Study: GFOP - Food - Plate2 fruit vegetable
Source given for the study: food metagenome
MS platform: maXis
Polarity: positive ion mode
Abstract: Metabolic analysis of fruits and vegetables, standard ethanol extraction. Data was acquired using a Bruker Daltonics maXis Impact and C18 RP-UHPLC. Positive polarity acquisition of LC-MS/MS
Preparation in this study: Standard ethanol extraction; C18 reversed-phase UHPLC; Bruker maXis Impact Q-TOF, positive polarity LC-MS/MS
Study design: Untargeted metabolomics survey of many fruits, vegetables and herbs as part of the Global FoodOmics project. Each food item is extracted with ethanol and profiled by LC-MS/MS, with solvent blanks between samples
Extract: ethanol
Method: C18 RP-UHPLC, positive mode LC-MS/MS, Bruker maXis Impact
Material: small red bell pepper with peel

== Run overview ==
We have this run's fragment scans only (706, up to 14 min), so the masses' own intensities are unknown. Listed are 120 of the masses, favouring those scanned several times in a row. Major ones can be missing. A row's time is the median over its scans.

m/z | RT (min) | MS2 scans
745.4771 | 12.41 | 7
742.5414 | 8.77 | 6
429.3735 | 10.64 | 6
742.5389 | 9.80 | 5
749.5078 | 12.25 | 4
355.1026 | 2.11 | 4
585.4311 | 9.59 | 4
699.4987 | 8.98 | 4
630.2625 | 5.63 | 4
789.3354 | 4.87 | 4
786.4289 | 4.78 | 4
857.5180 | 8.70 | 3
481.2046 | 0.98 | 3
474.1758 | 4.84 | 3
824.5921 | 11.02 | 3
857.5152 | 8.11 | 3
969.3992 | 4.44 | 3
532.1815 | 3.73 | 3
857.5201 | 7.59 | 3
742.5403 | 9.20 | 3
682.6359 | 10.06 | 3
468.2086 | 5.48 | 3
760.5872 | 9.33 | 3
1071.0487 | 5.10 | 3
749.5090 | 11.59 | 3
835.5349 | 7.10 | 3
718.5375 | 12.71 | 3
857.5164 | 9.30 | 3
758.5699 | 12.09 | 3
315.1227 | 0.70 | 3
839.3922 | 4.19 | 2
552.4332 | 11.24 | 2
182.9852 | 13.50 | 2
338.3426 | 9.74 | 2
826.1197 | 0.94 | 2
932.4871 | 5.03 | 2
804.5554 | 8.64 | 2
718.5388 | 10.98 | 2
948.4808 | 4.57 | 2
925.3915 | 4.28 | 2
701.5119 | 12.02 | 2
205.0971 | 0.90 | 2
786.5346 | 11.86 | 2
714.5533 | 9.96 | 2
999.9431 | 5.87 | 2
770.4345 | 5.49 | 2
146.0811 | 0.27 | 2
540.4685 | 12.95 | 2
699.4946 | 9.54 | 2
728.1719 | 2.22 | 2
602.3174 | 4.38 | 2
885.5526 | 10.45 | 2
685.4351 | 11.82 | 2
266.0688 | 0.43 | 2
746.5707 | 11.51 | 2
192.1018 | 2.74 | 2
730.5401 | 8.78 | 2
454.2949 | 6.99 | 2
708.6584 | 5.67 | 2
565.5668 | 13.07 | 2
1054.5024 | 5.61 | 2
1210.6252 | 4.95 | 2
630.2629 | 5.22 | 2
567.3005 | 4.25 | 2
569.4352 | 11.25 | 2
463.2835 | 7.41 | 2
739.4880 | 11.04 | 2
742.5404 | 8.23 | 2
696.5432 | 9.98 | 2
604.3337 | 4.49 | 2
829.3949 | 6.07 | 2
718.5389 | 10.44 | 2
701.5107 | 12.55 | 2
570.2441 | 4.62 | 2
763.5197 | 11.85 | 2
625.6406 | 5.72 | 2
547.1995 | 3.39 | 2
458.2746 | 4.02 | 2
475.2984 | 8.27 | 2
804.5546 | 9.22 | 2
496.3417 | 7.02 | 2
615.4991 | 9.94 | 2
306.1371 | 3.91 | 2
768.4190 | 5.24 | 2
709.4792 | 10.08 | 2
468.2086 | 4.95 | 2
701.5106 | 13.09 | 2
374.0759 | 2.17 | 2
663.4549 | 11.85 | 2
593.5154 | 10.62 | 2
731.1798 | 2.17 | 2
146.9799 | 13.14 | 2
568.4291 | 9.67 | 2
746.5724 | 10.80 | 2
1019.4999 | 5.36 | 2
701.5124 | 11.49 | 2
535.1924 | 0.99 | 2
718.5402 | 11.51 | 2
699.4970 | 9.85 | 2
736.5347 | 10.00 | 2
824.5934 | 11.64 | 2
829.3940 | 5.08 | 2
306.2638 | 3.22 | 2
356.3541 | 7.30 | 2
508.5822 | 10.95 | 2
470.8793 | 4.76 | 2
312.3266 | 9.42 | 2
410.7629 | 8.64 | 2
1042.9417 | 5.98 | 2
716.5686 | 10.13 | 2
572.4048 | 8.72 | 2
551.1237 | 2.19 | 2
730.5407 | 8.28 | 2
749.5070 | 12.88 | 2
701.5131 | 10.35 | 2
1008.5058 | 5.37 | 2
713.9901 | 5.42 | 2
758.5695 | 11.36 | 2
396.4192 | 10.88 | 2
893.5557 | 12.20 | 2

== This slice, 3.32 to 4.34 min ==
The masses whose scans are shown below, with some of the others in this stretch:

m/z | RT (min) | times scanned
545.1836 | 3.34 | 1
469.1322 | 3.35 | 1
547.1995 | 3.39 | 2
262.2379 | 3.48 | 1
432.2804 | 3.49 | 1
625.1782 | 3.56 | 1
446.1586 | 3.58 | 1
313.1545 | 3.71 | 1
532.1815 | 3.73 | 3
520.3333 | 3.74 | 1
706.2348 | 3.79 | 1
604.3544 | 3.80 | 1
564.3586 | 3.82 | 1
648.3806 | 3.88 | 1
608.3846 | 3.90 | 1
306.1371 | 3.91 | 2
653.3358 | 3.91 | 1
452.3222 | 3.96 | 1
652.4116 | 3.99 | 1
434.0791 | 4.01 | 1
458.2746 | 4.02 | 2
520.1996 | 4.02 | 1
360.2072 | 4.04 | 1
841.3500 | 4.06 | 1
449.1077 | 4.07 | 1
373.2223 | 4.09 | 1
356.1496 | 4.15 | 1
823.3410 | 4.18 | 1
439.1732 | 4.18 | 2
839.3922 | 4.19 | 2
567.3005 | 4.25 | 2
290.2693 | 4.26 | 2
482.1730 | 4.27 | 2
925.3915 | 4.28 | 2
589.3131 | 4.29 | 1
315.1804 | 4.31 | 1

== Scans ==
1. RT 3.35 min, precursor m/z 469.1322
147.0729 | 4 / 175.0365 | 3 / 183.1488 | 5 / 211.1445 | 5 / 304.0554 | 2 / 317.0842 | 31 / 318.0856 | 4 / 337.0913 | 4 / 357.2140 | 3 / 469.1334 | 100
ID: [M+Na]+ of C19H26O12; probably Gaultherin, COC(=O)c1ccccc1OC1OC(COC2OCC(O)C(O)C2O)C(O)C(O)C1O or a near isomer. Estimated probability 0.72. Class: Organooxygen compounds.
Peaks: 175.0365 C8H8NaO3+; 317.0842 C11H18NaO9+; 469.1334 precursor

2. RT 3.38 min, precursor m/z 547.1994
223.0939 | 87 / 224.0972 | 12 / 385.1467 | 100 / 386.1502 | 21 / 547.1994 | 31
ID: Ion C22H36NaO14+, likely [M+Na]+ of C22H36O14; structure open. Estimated probability 0.98.
Peaks: 223.0939 C10H16NaO4+; 385.1467 C16H26NaO9+; 547.1994 precursor

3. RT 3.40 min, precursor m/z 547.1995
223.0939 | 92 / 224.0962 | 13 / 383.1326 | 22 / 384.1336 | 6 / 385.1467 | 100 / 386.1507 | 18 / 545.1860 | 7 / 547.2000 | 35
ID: Ion C22H36NaO14+, likely [M+Na]+ of C22H36O14; structure open. Estimated probability 0.98.
Peaks: 223.0939 C10H16NaO4+; 383.1326 C16H24NaO9+; 385.1467 C16H26NaO9+; 547.2000 precursor

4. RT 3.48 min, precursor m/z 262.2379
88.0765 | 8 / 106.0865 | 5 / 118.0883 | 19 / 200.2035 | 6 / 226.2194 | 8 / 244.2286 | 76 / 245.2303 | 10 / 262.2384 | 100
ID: Ion C14H32NO3+, likely [M+H]+ of C14H31NO3; structure open. Estimated probability 0.86.
Peaks: 88.0765 C4H10NO+; 106.0865 C4H12NO2+; 244.2286 C14H30NO2+ (loss of H2O); 262.2384 precursor

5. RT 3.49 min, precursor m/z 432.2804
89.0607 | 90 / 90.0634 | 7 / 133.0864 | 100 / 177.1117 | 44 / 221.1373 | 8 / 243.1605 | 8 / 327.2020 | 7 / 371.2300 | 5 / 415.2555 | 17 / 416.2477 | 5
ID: Likely Nonaethylene glycol, OCCOCCOCCOCCOCCOCCOCCOCCOCCO (C18H38O10, [M+NH4]+). Estimated probability 0.86. Class: Organooxygen compounds.
Possible structures for C18H38O10 [M+NH4]+ (probability): Nonaethylene glycol, OCCOCCOCCOCCOCCOCCOCCOCCOCCO 0.86; not listed 0.14
Peaks: 89.0607 C4H9O2+ (piece *CCOCCO); 133.0864 C6H13O3+ (piece *CCOCCOCCO); 177.1117 C8H17O4+ (piece *CCOCCOCCOCCO); 221.1373 C10H21O5+ (piece *CCOCCOCCOCCOCCO); 327.2020 C14H31O8+ (piece *OCCOCCOCCOCCOCCOCCOCCO); 371.2300 C16H35O9+ (piece *OCCOCCOCCOCCOCCOCCOCCOCCO); 415.2555 C18H39O10+ (loss of NH3); 416.2477 C17H38NO10+ (loss of CH4)

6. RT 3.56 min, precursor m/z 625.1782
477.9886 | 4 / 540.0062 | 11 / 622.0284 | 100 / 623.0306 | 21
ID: The ion is C28H33O16+. Some main peaks are unassigned, so the spectrum may be mixed.

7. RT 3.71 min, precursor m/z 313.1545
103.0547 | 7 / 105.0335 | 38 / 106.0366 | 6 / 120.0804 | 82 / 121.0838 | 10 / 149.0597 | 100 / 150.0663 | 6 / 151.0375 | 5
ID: Tentatively Phe-Phe, NC(Cc1ccccc1)C(=O)NC(Cc1ccccc1)C(=O)O or a related isomer (C18H20N2O3, [M+H]+). Estimated probability 0.64. Class: Carboxylic acids and derivatives.
Peaks: 103.0547 C8H7+; 105.0335 C7H5O+; 120.0804 C8H10N+; 149.0597 C9H9O2+

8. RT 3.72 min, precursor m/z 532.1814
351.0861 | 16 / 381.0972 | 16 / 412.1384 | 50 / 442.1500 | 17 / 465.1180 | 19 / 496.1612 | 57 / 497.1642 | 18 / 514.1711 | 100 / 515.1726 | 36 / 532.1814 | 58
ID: Ion C26H30NO11+, likely [M+H]+ of C26H29NO11; structure open. Estimated probability 0.97.
Peaks: 351.0861 C20H15O6+; 381.0972 C21H17O7+; 412.1384 C22H22NO7+; 442.1500 C23H24NO8+ (loss of C3H6O3); 465.1180 C25H21O9+; 496.1612 C26H26NO9+ (loss of 2 H2O); 514.1711 C26H28NO10+ (loss of H2O); 532.1814 precursor

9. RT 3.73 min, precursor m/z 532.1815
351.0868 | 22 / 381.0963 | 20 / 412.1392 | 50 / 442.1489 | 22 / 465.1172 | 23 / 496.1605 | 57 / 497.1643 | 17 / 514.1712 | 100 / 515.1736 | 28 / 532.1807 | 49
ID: Ion C26H30NO11+, likely [M+H]+ of C26H29NO11; structure open. Estimated probability 0.97.
Peaks: 351.0868 C20H15O6+; 381.0963 C21H17O7+; 412.1392 C22H22NO7+; 442.1489 C23H24NO8+ (loss of C3H6O3); 465.1172 C25H21O9+; 496.1605 C26H26NO9+ (loss of 2 H2O); 514.1712 C26H28NO10+ (loss of H2O); 532.1807 precursor

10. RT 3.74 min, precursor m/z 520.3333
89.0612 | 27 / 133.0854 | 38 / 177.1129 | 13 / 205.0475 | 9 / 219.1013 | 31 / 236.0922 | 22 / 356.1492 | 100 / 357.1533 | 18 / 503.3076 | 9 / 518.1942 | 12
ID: Tentative composition C22H50NO12+. Some main peaks are unassigned, so the spectrum may be mixed.

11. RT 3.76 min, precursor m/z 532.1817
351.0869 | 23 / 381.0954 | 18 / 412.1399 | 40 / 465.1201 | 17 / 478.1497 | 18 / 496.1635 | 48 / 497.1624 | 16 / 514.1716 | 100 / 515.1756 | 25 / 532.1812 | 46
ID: Ion C26H30NO11+, likely [M+H]+ of C26H29NO11; structure open. Estimated probability 0.96.
Peaks: 351.0869 C20H15O6+; 381.0954 C21H17O7+; 412.1399 C22H22NO7+; 465.1201 C25H21O9+; 478.1497 C26H24NO8+ (loss of 3 H2O); 496.1635 C26H26NO9+ (loss of 2 H2O); 514.1716 C26H28NO10+ (loss of H2O); 532.1812 precursor

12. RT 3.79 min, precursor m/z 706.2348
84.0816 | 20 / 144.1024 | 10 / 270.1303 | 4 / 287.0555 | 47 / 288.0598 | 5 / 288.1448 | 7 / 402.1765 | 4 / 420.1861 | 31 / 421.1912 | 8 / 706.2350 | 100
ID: Ion C33H40NO16+, likely [M+H]+ of C33H39NO16; structure open. Estimated probability 0.85. Class: Flavonoids.
Peaks: 84.0816 C5H10N+; 144.1024 C7H14NO2+; 287.0555 C15H11O6+; 288.1448 C13H22NO6+; 402.1765 C18H28NO9+; 420.1861 C18H30NO10+; 706.2350 precursor

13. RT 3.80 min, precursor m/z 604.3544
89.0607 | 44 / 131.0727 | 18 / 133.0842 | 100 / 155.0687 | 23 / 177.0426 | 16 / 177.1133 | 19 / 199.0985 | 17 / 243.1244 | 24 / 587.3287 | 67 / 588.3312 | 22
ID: Ion C26H54NO14+, likely [M+NH4]+ of C26H50O14; structure open. Estimated probability 0.92.
Peaks: 89.0607 C4H9O2+; 177.0426 C9H7NO3+•; 177.1133 C8H17O4+; 199.0985 C13H13NO+•; 243.1244 C12H19O5+; 587.3287 C26H51O14+ (loss of NH3)

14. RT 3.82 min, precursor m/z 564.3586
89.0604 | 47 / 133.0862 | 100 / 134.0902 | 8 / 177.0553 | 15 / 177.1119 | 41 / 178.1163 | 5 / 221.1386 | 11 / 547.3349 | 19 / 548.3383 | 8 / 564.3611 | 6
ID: Tentative: dodecaethylene glycol (C24H50O13, [M+NH4]+), OCCOCCOCCOCCOCCOCCOCCOCCOCCOCCOCCOCCO, or a close isomer. Belongs to Organic oxygen compounds > Organooxygen compounds.
Peaks: 89.0604 C4H9O2+; 133.0862 C6H13O3+; 177.1119 C8H17O4+; 221.1386 C10H21O5+; 547.3349 C24H51O13+ (loss of NH3); 564.3611 precursor

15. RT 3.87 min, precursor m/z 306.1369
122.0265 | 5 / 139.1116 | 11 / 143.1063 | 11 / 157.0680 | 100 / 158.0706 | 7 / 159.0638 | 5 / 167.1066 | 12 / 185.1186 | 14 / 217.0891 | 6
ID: The ion is C13H24NO5S+. Estimated probability 0.93. Class: Carboxylic acids and derivatives.
Peaks: 122.0265 C3H8NO2S+; 139.1116 C9H15O+; 143.1063 C8H15O2+; 157.0680 C8H13OS+; 167.1066 C10H15O2+; 185.1186 C10H17O3+; 217.0891 C10H17O3S+ (loss of C3H7NO2)

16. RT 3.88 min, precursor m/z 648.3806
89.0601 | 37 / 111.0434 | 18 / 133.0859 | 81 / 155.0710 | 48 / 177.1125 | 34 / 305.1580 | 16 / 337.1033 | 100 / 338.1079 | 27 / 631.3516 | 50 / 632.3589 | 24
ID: Ion C28H58NO15+, likely [M+NH4]+ of C28H54O15; structure open. Estimated probability 0.73.
Possible structures for C28H54O15 [M+NH4]+ (probability): O=C(O)CCCCC(=O)OCCOCCOCCOCCOCCOCCOCCOCCOCCOCCOCCO 0.04; OCCOCCOCCOCCOCCOCCOC1COC2C(OCCOCCOCCOCCOCCO)COC12 (in silico) 0.03; O=C(CCCCC(=O)OCCOCCOCCOCCOCCOCCO)OCCOCCOCCOCCOCCO (in silico) 0.03; not listed 0.90
Peaks: 89.0601 C4H9O2+; 111.0434 C6H7O2+; 133.0859 C6H13O3+; 155.0710 C8H11O3+; 177.1125 C8H17O4+; 305.1580 C14H25O7+; 631.3516 C28H55O15+ (loss of NH3)

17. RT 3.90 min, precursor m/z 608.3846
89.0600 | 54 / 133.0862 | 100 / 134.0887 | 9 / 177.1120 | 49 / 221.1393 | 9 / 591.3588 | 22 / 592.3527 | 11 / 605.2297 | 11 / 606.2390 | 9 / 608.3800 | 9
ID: C26H54O14, [M+NH4]+: HO-PEG13-OH or an isomer (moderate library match). O(CCOCCOCCOCCOCCOCCO)CCOCCOCCOCCOCCOCCOCCO.
Peaks: 89.0600 C4H9O2+; 133.0862 C6H13O3+; 177.1120 C8H17O4+; 221.1393 C10H21O5+; 608.3800 precursor

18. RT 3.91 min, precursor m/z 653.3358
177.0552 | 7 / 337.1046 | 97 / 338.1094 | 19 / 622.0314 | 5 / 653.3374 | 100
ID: Appears at about the same time as scan 16, and together they fit one molecule, C28H54O15, as [M+NH4]+ there and [M+Na]+ here. The ion is then C28H54NaO15+.
Peaks: 177.0552 C10H9O3+; 653.3374 precursor

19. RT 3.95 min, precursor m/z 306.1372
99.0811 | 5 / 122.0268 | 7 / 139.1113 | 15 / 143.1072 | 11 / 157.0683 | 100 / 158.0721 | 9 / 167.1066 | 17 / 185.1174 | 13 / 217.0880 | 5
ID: The ion is C13H24NO5S+. Estimated probability 0.93. Class: Carboxylic acids and derivatives.
Peaks: 99.0811 C6H11O+; 122.0268 C3H8NO2S+; 139.1113 C9H15O+; 143.1072 C8H15O2+; 157.0683 C8H13OS+; 167.1066 C10H15O2+; 185.1174 C10H17O3+

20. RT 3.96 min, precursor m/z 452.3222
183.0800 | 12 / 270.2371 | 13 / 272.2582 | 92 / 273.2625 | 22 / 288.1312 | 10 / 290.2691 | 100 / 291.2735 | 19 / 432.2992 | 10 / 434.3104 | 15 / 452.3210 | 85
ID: Precursor loses H2O to 434.3104, C6H10O5 to 290.2691, C6H12O6 to 272.2582.

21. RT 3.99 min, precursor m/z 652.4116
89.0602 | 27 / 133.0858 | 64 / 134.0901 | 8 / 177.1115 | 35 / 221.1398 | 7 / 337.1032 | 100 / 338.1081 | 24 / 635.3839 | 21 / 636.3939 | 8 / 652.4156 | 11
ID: The ion is C28H62NO15+. Estimated probability 0.98. Class: Organooxygen compounds.
Peaks: 89.0602 C4H9O2+; 133.0858 C6H13O3+; 177.1115 C8H17O4+; 221.1398 C10H21O5+; 635.3839 C28H59O15+ (loss of NH3); 652.4156 precursor

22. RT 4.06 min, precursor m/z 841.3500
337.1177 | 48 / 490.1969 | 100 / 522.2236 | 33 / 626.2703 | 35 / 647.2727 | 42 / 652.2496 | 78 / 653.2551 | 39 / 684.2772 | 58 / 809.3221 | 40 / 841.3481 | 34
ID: Tentatively COC(=O)C1C(=O)c2c([nH]c(Cc3[nH]c(C=O)c(C)c3CCOC3OC(CO)C(O)C(O)C3O)c2C)C1c1[nH]c(CC2NC(=O)C(C(O)CO)=C2C)c(C)c1CCC(=O)O or a related isomer (C41H52N4O15, [M+H]+). Estimated probability 0.69. Class: Tetrapyrroles and derivatives.
Peaks: 337.1177 C19H17N2O4+; 490.1969 C27H28N3O6+; 522.2236 C28H32N3O7+; 626.2703 C32H40N3O10+; 652.2496 C33H38N3O11+; 809.3221 C40H49N4O14+ (loss of CH4O); 841.3481 precursor

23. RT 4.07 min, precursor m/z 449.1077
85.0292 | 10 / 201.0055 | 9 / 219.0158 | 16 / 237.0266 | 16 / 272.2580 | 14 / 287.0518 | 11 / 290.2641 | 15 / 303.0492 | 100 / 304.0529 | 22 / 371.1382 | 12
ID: The ion is C21H21O11+. Estimated probability 1.00. Class: Flavonoids.
Peaks: 85.0292 C4H5O2+; 303.0492 C15H11O7+

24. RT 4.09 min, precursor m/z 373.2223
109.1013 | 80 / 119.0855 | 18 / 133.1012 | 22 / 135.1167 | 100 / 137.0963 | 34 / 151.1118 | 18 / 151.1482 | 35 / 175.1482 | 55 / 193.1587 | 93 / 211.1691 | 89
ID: Ion C19H33O7+, likely [M+H]+ of C19H32O7; structure open. Estimated probability 0.97. Class: Fatty Acyls.
Possible structures for C19H32O7 [M+H]+ (probability): CC1=CC(=O)CC(C)(C)C1CCC(C)OC1OC(CO)C(O)C(O)C1O 0.12; not listed 0.88
Peaks: 109.1013 C8H13+; 119.0855 C9H11+; 133.1012 C10H13+; 135.1167 C10H15+; 137.0963 C9H13O+; 151.1118 C10H15O+; 151.1482 C11H19+; 175.1482 C13H19+; 193.1587 C13H21O+; 211.1691 C13H23O2+

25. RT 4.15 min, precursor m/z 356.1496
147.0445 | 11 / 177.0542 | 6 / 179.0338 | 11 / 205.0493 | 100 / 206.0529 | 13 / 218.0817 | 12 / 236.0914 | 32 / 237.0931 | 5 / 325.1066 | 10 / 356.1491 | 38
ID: Ion C20H22NO5+, likely [M+H]+ of C20H21NO5; structure open. Estimated probability 0.97. Class: Flavonoids.
Possible structures for C20H21NO5 [M+H]+ (probability): CN1CCCC1c1c(O)cc2c(c1O)C(=O)CC(c1ccc(O)cc1)O2 (in silico) 0.12; not listed 0.88
Peaks: 147.0445 C9H7O2+; 177.0542 C10H9O3+; 179.0338 C9H7O4+; 205.0493 C11H9O4+; 218.0817 C12H12NO3+; 236.0914 C12H14NO4+; 325.1066 C19H17O5+ (loss of CH5N); 356.1491 precursor

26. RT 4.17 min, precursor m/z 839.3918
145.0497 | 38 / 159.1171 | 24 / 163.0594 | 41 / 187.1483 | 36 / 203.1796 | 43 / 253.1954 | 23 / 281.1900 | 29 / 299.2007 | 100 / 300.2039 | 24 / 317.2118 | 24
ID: Ion C38H63O20+, likely [M+H]+ of C38H62O20; structure open. Estimated probability 0.84. Class: Prenol lipids.
Peaks: 145.0497 C6H9O4+; 159.1171 C12H15+; 163.0594 C6H11O5+; 187.1483 C14H19+; 203.1796 C15H23+; 253.1954 C19H25+; 281.1900 C20H25O+; 299.2007 C20H27O2+; 317.2118 C20H29O3+

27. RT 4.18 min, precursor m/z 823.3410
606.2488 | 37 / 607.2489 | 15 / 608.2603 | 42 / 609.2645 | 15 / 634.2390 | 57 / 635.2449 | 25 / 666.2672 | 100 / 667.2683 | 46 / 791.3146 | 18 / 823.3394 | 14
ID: Tentative composition C41H51N4O14+. Another ion of the same compound would help confirm this. Estimated probability 0.67.
Peaks: 608.2603 C32H38N3O9+; 634.2390 C33H36N3O10+; 791.3146 C40H47N4O13+ (loss of CH4O); 823.3394 precursor

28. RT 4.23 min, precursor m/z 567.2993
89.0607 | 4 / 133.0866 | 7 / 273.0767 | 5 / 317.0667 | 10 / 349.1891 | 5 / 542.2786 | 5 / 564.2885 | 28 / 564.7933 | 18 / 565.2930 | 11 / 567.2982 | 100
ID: By mass alone: 133.0866 C6H13O3+, 89.0607 C4H9O2+.

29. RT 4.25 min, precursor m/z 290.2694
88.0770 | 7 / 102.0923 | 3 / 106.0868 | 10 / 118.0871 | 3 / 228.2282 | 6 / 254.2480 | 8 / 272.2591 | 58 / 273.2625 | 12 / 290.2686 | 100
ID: Ion C16H36NO3+, likely [M+H]+ of C16H35NO3; structure open. Estimated probability 0.93. Class: Organonitrogen compounds.
Possible structures for C16H35NO3 [M+H]+ (probability): 1-[bis(2-hydroxyethyl)amino]dodecan-2-ol, CCCCCCCCCCC(O)CN(CCO)CCO 0.14; not listed 0.86
Peaks: 88.0770 C4H10NO+; 102.0923 C5H12NO+; 106.0868 C4H12NO2+; 118.0871 C5H12NO2+; 254.2480 C16H32NO+ (loss of 2 H2O); 272.2591 C16H34NO2+ (loss of H2O); 290.2686 precursor

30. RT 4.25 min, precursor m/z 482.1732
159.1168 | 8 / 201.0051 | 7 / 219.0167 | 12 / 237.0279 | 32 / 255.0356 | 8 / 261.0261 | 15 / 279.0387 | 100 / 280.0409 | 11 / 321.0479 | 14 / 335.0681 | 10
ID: By mass alone: 159.1168 C12H15+.

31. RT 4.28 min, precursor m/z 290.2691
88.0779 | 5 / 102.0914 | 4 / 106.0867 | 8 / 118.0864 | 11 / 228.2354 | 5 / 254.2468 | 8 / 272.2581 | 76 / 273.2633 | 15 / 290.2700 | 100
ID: Ion C16H36NO3+, likely [M+H]+ of C16H35NO3; structure open. Estimated probability 0.94. Class: Organonitrogen compounds.
Possible structures for C16H35NO3 [M+H]+ (probability): 1-[bis(2-hydroxyethyl)amino]dodecan-2-ol, CCCCCCCCCCC(O)CN(CCO)CCO 0.14; not listed 0.86
Peaks: 102.0914 C5H12NO+; 106.0867 C4H12NO2+; 118.0864 C5H12NO2+; 254.2468 C16H32NO+ (loss of 2 H2O); 272.2581 C16H34NO2+ (loss of H2O); 290.2700 precursor

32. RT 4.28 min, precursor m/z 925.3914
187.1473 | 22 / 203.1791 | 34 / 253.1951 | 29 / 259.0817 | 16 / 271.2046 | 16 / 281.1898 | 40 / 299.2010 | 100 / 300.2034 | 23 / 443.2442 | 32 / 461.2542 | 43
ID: Not annotated.

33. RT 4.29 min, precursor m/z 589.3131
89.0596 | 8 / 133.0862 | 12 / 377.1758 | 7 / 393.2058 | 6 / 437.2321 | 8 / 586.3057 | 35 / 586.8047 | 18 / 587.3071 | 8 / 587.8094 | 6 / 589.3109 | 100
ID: By mass alone: 89.0596 C4H9O2+.

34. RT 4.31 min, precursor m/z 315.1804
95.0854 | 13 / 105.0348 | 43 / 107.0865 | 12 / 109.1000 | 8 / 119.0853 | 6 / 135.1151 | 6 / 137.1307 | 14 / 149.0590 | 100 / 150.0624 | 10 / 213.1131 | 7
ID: By mass alone: 119.0853 C9H11+, 107.0865 C8H11+, 95.0854 C7H11+.

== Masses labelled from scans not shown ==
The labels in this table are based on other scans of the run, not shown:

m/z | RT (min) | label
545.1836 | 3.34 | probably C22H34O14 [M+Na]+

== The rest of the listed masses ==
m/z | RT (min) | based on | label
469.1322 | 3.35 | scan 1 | likely Gaultherin or an isomer, C19H26O12 [M+Na]+
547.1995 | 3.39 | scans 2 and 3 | probably C22H36O14 [M+Na]+
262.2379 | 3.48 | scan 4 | probably C14H31NO3 [M+H]+
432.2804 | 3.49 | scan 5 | likely Nonaethylene glycol, C18H38O10 [M+NH4]+, usually a lab contaminant
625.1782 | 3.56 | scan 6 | probably C28H33O16+ (the spectrum may be mixed)
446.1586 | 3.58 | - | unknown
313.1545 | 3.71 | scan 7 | tentatively Phe-Phe or an isomer, C18H20N2O3 [M+H]+
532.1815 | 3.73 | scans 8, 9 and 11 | probably C26H29NO11 [M+H]+
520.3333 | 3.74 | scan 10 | tentatively C22H50NO12+ (the spectrum may be mixed)
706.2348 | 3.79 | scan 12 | probably C33H39NO16 [M+H]+
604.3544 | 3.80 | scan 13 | probably C26H50O14 [M+NH4]+
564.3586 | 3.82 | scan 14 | tentatively dodecaethylene glycol or an isomer, C24H50O13 [M+NH4]+, usually a lab contaminant
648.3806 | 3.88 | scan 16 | probably C28H54O15 [M+NH4]+
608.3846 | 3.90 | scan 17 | tentatively HO-PEG13-OH or an isomer, C26H54O14 [M+NH4]+, usually a lab contaminant
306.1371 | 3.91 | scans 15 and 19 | C13H24NO5S+
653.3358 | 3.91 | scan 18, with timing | probably [M+Na]+ of the molecule that gives 648.3806 (C28H54O15)
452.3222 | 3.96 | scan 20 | unknown
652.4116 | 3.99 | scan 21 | C28H62NO15+
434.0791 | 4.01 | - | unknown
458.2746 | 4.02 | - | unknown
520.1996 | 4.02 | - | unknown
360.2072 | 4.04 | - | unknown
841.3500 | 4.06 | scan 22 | tentatively COC(=O)C1C(=O)c2c([nH]c(Cc3[nH]c(C=O)c(C)c3CCOC3OC(CO)C(O)C(O)C3O)c2C)C1c1[nH]c(CC2NC(=O)C(C(O)CO)=C2C)c(C)c1CCC(=O)O or an isomer, C41H52N4O15 [M+H]+
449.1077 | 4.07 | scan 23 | C21H21O11+
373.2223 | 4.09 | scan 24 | probably C19H32O7 [M+H]+
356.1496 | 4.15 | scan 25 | probably C20H21NO5 [M+H]+
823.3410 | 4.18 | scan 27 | tentatively C41H51N4O14+
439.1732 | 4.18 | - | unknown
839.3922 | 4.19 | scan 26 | probably C38H62O20 [M+H]+
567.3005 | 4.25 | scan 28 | unknown
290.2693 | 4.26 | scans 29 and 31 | probably C16H35NO3 [M+H]+
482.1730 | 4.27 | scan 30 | unknown
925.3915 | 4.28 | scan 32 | unknown
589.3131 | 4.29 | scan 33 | unknown
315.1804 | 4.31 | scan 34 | unknown

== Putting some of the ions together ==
- At 3.88 min, 2 masses probably come from one molecule, C28H54O15: 648.3806 [M+NH4]+ and 653.3358 [M+Na]+.